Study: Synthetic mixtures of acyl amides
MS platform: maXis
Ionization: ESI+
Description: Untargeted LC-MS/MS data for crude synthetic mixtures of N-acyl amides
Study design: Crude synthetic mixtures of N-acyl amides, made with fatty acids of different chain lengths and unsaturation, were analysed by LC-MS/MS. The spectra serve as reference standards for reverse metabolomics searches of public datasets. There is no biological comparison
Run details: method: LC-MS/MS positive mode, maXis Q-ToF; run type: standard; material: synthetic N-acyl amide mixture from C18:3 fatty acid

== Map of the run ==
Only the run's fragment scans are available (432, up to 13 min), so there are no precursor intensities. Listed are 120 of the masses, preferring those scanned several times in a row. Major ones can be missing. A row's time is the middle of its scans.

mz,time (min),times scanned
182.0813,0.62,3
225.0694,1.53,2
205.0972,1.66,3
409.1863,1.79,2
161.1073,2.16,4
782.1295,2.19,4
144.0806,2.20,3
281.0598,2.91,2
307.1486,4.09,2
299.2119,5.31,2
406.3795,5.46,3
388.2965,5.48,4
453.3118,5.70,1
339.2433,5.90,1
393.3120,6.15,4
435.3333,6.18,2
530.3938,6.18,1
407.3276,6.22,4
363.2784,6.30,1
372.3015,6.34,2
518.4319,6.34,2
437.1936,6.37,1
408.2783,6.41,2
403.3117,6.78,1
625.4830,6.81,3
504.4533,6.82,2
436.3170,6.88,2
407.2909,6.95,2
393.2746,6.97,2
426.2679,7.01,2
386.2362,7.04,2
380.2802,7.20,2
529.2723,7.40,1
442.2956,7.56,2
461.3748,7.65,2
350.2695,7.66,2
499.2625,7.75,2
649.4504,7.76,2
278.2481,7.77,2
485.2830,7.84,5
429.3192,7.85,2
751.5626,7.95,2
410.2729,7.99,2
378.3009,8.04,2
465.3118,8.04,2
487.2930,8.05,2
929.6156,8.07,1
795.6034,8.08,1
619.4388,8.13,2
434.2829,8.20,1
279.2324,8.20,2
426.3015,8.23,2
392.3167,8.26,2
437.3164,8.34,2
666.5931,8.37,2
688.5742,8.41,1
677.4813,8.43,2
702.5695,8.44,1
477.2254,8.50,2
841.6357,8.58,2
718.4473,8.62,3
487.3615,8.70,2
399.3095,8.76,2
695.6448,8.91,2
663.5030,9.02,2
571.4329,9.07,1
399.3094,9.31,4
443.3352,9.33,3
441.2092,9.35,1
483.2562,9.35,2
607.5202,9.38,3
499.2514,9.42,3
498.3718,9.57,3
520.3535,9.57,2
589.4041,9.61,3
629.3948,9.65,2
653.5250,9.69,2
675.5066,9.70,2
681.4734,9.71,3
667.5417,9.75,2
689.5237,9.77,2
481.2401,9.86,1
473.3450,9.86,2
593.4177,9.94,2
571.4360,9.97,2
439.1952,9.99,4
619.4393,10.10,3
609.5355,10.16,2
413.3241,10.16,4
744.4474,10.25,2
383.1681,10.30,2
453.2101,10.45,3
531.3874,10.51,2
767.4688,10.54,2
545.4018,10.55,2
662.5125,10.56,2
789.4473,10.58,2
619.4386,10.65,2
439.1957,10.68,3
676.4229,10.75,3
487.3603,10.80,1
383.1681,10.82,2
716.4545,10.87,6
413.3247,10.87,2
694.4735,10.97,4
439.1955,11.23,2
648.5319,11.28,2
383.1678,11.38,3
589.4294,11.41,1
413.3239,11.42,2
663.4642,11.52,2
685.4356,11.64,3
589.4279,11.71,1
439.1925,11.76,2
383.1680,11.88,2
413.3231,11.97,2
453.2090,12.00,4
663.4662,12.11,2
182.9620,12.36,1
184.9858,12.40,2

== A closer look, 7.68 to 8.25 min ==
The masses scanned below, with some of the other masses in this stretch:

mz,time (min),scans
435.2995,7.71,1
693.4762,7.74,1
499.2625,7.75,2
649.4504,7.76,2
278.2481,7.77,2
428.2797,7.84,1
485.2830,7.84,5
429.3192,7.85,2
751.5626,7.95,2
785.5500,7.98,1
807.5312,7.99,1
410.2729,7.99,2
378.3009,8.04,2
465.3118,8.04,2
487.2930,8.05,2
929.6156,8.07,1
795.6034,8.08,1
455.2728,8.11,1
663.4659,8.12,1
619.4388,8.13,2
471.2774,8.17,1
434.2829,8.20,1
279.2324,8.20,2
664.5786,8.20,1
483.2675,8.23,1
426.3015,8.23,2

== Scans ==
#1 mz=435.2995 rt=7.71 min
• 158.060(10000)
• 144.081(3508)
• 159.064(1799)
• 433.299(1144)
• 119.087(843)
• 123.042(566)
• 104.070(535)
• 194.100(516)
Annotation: Small ions: 144.081 C10H10N+, 104.070 C4H10NO2+.

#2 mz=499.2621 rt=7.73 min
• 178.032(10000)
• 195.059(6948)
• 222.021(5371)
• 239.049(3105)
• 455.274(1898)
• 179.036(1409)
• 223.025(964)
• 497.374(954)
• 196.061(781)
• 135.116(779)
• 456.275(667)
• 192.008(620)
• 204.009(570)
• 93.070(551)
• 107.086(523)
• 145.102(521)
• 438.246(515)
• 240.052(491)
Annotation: Small ions: 145.102 C11H13+, 107.086 C8H11+, 93.070 C7H9+.

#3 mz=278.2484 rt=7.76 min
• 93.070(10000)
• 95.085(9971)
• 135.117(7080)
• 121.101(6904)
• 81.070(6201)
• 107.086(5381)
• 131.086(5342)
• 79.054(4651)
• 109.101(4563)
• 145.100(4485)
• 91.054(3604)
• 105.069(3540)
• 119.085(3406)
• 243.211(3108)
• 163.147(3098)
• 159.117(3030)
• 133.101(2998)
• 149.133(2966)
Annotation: Ion formula C18H32NO+; adduct and structure open. Estimated probability 0.99.

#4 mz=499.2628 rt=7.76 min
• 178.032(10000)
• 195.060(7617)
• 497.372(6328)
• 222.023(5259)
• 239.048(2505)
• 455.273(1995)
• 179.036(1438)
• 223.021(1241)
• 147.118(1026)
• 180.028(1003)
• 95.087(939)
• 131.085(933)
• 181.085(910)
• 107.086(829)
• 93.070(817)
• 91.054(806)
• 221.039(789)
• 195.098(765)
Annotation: Small ions: 131.085 C10H11+, 107.086 C8H11+, 93.070 C7H9+, 91.054 C7H7+.

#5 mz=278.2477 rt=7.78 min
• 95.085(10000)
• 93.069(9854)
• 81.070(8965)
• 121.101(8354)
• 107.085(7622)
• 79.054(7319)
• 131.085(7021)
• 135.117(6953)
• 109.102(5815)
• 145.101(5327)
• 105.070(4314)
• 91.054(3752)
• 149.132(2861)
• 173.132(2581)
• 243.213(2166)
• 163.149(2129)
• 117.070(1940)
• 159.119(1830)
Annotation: Ion formula C18H32NO+; adduct and structure open. Estimated probability 0.96.

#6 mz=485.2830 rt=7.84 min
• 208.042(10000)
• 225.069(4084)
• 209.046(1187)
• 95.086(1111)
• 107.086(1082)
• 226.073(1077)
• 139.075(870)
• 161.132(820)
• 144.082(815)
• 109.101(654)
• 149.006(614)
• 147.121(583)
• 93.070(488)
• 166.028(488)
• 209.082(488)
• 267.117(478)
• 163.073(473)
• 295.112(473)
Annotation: Small ions: 161.132 C12H17+, 139.075 C8H11O2+, 109.101 C8H13+, 107.086 C8H11+, 95.086 C7H11+.

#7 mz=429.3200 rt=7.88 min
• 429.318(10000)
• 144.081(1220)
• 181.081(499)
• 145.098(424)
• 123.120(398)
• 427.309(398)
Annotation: Ion formula probably C27H42NO3+. The selected precursor is its M+1 isotope peak.

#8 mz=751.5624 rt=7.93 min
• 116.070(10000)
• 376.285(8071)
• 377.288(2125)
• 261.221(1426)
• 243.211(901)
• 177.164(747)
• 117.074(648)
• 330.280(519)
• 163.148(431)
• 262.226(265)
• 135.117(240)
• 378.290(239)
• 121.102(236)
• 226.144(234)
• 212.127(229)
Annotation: Ion formula C46H75N2O6+; adduct and structure open. Estimated probability 0.98. Likely class: Carboxylic acids and derivatives.

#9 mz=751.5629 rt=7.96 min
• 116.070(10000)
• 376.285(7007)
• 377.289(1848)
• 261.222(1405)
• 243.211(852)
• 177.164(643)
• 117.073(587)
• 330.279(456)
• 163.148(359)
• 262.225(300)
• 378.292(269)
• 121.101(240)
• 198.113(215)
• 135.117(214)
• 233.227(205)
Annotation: Ion formula C46H75N2O6+; adduct and structure open. Estimated probability 0.98.

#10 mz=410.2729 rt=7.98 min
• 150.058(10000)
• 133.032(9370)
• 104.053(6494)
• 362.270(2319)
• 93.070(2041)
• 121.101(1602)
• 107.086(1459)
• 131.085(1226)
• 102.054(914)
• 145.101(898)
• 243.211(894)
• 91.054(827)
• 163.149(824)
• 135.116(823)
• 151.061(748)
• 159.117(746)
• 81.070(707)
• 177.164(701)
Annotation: Ion C23H40NO3S+, likely [M+H]+ of C23H39NO3S; structure open. Estimated probability 0.99.

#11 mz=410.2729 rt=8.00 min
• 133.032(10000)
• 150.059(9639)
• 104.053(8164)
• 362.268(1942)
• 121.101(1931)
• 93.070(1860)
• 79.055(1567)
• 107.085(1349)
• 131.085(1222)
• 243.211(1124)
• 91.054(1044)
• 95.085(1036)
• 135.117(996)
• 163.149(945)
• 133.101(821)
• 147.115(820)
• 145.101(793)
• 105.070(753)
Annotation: Ion C23H40NO3S+, likely [M+H]+ of C23H39NO3S; structure open. Estimated probability 0.98.

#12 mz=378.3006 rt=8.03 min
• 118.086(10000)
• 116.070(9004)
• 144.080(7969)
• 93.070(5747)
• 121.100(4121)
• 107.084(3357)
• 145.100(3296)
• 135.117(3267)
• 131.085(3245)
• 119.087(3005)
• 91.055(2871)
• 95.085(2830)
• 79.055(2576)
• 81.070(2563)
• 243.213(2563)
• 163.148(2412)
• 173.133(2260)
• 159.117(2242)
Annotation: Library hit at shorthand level: FA 18:3 amide of valine | C23H39NO3 | [M+H]+.

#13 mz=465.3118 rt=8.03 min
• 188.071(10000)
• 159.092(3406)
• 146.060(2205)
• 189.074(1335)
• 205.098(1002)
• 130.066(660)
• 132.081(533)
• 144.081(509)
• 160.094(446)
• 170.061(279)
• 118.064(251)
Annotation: [M+H]+ of FA 18:3 amide of tryptophan, C29H40N2O3; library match, given at the level the spectrum supports.

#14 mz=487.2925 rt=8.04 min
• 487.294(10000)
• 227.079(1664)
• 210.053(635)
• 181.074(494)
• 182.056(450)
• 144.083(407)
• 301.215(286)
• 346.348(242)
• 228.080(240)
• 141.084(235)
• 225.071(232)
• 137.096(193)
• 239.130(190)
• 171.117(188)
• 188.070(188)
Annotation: Elutes with scan 13, and together they fit one molecule, C29H40N2O3, as [M+H]+ there and [M+Na]+ here. Tentatively the lipid FA 18:3 amide of tryptophan (C29H40N2O3, [M+Na]+). Estimated probability 0.62.

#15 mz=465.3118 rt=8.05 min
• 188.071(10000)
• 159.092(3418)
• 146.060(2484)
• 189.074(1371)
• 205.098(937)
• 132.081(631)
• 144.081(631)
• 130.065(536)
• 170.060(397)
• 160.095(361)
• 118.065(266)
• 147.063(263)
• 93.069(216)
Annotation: [M+H]+ of FA 18:3 amide of tryptophan, C29H40N2O3; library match, given at the level the spectrum supports.

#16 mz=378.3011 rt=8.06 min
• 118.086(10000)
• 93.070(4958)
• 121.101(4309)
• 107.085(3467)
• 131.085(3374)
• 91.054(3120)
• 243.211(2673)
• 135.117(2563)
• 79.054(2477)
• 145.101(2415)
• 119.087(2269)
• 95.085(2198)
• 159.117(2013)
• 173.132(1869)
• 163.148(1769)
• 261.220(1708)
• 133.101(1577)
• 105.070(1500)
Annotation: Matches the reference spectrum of FA 18:3 amide of valine: C23H39NO3, ion [M+H]+.

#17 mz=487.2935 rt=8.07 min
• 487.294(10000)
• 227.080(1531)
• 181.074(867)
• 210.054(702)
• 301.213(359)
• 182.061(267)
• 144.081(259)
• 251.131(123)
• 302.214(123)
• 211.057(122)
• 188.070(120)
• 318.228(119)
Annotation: Elutes with scan 13, and together they fit one molecule, C29H40N2O3, as [M+H]+ there and [M+Na]+ here. The ion is then C29H40N2NaO3+.

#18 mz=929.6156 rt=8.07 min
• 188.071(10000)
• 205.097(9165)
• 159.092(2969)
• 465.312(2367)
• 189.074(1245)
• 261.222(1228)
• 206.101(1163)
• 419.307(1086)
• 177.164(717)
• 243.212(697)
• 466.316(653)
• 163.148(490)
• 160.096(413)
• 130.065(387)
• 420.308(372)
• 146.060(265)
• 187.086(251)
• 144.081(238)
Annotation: Comes out with scan 13, and the two masses fit one molecule, C29H40N2O3, as [M+H]+ there and [2M+H]+ here. Tentatively the lipid FA 18:3 amide of tryptophan (C29H40N2O3, [2M+H]+). Another ion of the same compound would help confirm this. Estimated probability 0.55.

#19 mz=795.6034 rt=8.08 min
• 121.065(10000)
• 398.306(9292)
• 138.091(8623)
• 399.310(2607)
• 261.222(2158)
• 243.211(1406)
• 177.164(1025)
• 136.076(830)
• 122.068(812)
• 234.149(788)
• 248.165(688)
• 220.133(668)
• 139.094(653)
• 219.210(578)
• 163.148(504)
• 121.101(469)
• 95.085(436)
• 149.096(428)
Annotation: The ion at 398.306 would be the monomer if this is a proton-bound dimer. Small ions: 163.148 C12H19+, 138.091 C8H12NO+, 136.076 C8H10NO+, 121.065 C8H9O+.

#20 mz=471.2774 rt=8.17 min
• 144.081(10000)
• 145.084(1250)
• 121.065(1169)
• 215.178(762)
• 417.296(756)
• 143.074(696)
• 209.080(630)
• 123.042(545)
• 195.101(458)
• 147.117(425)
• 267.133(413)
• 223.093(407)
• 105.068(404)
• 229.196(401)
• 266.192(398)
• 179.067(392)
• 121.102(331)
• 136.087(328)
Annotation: Small ions: 144.081 C10H10N+, 121.065 C8H9O+.

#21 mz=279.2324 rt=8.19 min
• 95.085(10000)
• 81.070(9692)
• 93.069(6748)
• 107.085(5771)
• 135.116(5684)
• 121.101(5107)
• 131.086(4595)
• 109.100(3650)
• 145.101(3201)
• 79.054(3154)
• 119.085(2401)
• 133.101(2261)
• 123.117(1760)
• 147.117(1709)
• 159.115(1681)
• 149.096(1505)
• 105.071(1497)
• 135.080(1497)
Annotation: Ion formula C18H31O2+; adduct and structure open. Estimated probability 1.00. Likely class: Fatty Acyls.

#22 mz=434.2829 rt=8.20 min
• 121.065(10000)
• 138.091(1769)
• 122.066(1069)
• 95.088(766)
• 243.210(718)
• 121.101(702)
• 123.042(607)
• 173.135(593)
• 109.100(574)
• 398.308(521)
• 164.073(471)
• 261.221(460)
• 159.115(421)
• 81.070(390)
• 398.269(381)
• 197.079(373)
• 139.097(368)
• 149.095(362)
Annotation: Small ions: 138.091 C8H12NO+, 121.101 C9H13+, 121.065 C8H9O+.

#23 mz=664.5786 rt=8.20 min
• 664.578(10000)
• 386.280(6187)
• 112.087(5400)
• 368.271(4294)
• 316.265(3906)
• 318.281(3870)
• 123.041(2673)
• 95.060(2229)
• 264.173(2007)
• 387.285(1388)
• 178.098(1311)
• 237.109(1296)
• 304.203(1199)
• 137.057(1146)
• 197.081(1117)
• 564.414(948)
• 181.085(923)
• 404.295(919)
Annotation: Small ions: 112.087 C5H10N3+, 95.060 C5H7N2+.

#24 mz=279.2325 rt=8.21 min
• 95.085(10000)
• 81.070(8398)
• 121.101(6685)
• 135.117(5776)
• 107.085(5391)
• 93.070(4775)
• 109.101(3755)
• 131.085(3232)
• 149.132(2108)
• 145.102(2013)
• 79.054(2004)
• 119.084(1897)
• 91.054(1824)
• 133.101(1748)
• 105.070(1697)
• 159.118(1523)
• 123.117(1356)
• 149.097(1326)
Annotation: Likely the lipid FA 18:3 (C18H30O2, [M+H]+). Estimated probability 0.81.

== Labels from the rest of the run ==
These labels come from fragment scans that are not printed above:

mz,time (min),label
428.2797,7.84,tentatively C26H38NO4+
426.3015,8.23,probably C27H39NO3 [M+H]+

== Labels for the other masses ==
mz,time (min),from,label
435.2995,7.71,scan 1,unknown
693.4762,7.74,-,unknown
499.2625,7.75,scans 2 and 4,unknown
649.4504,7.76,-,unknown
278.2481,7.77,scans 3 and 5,C18H32NO+
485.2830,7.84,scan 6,unknown
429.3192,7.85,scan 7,perhaps an isotope peak of C27H42NO3+
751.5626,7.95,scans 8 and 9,C46H75N2O6+
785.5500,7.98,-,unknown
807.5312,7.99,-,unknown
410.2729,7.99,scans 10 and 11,probably C23H39NO3S [M+H]+
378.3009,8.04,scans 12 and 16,"putatively FA 18:3 amide of valine, C23H39NO3 [M+H]+"
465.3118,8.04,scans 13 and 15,"putatively FA 18:3 amide of tryptophan, C29H40N2O3 [M+H]+"
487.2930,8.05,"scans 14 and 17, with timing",probably [M+Na]+ of the molecule that gives 465.3118 (putatively FA 18:3 amide of tryptophan)
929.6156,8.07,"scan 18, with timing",probably [2M+H]+ of the molecule that gives 465.3118 (putatively FA 18:3 amide of tryptophan)
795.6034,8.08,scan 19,unknown
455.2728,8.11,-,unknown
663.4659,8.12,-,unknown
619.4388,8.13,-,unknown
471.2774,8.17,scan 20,unknown
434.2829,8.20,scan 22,unknown
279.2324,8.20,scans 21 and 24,"likely FA 18:3, C18H30O2 [M+H]+"
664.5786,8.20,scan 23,unknown
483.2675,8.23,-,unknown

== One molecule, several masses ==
- At 8.04 min, 3 masses probably come from one molecule, putatively FA 18:3 amide of tryptophan (C29H40N2O3): 465.3118 [M+H]+, 487.2930 [M+Na]+ and 929.6156 [2M+H]+.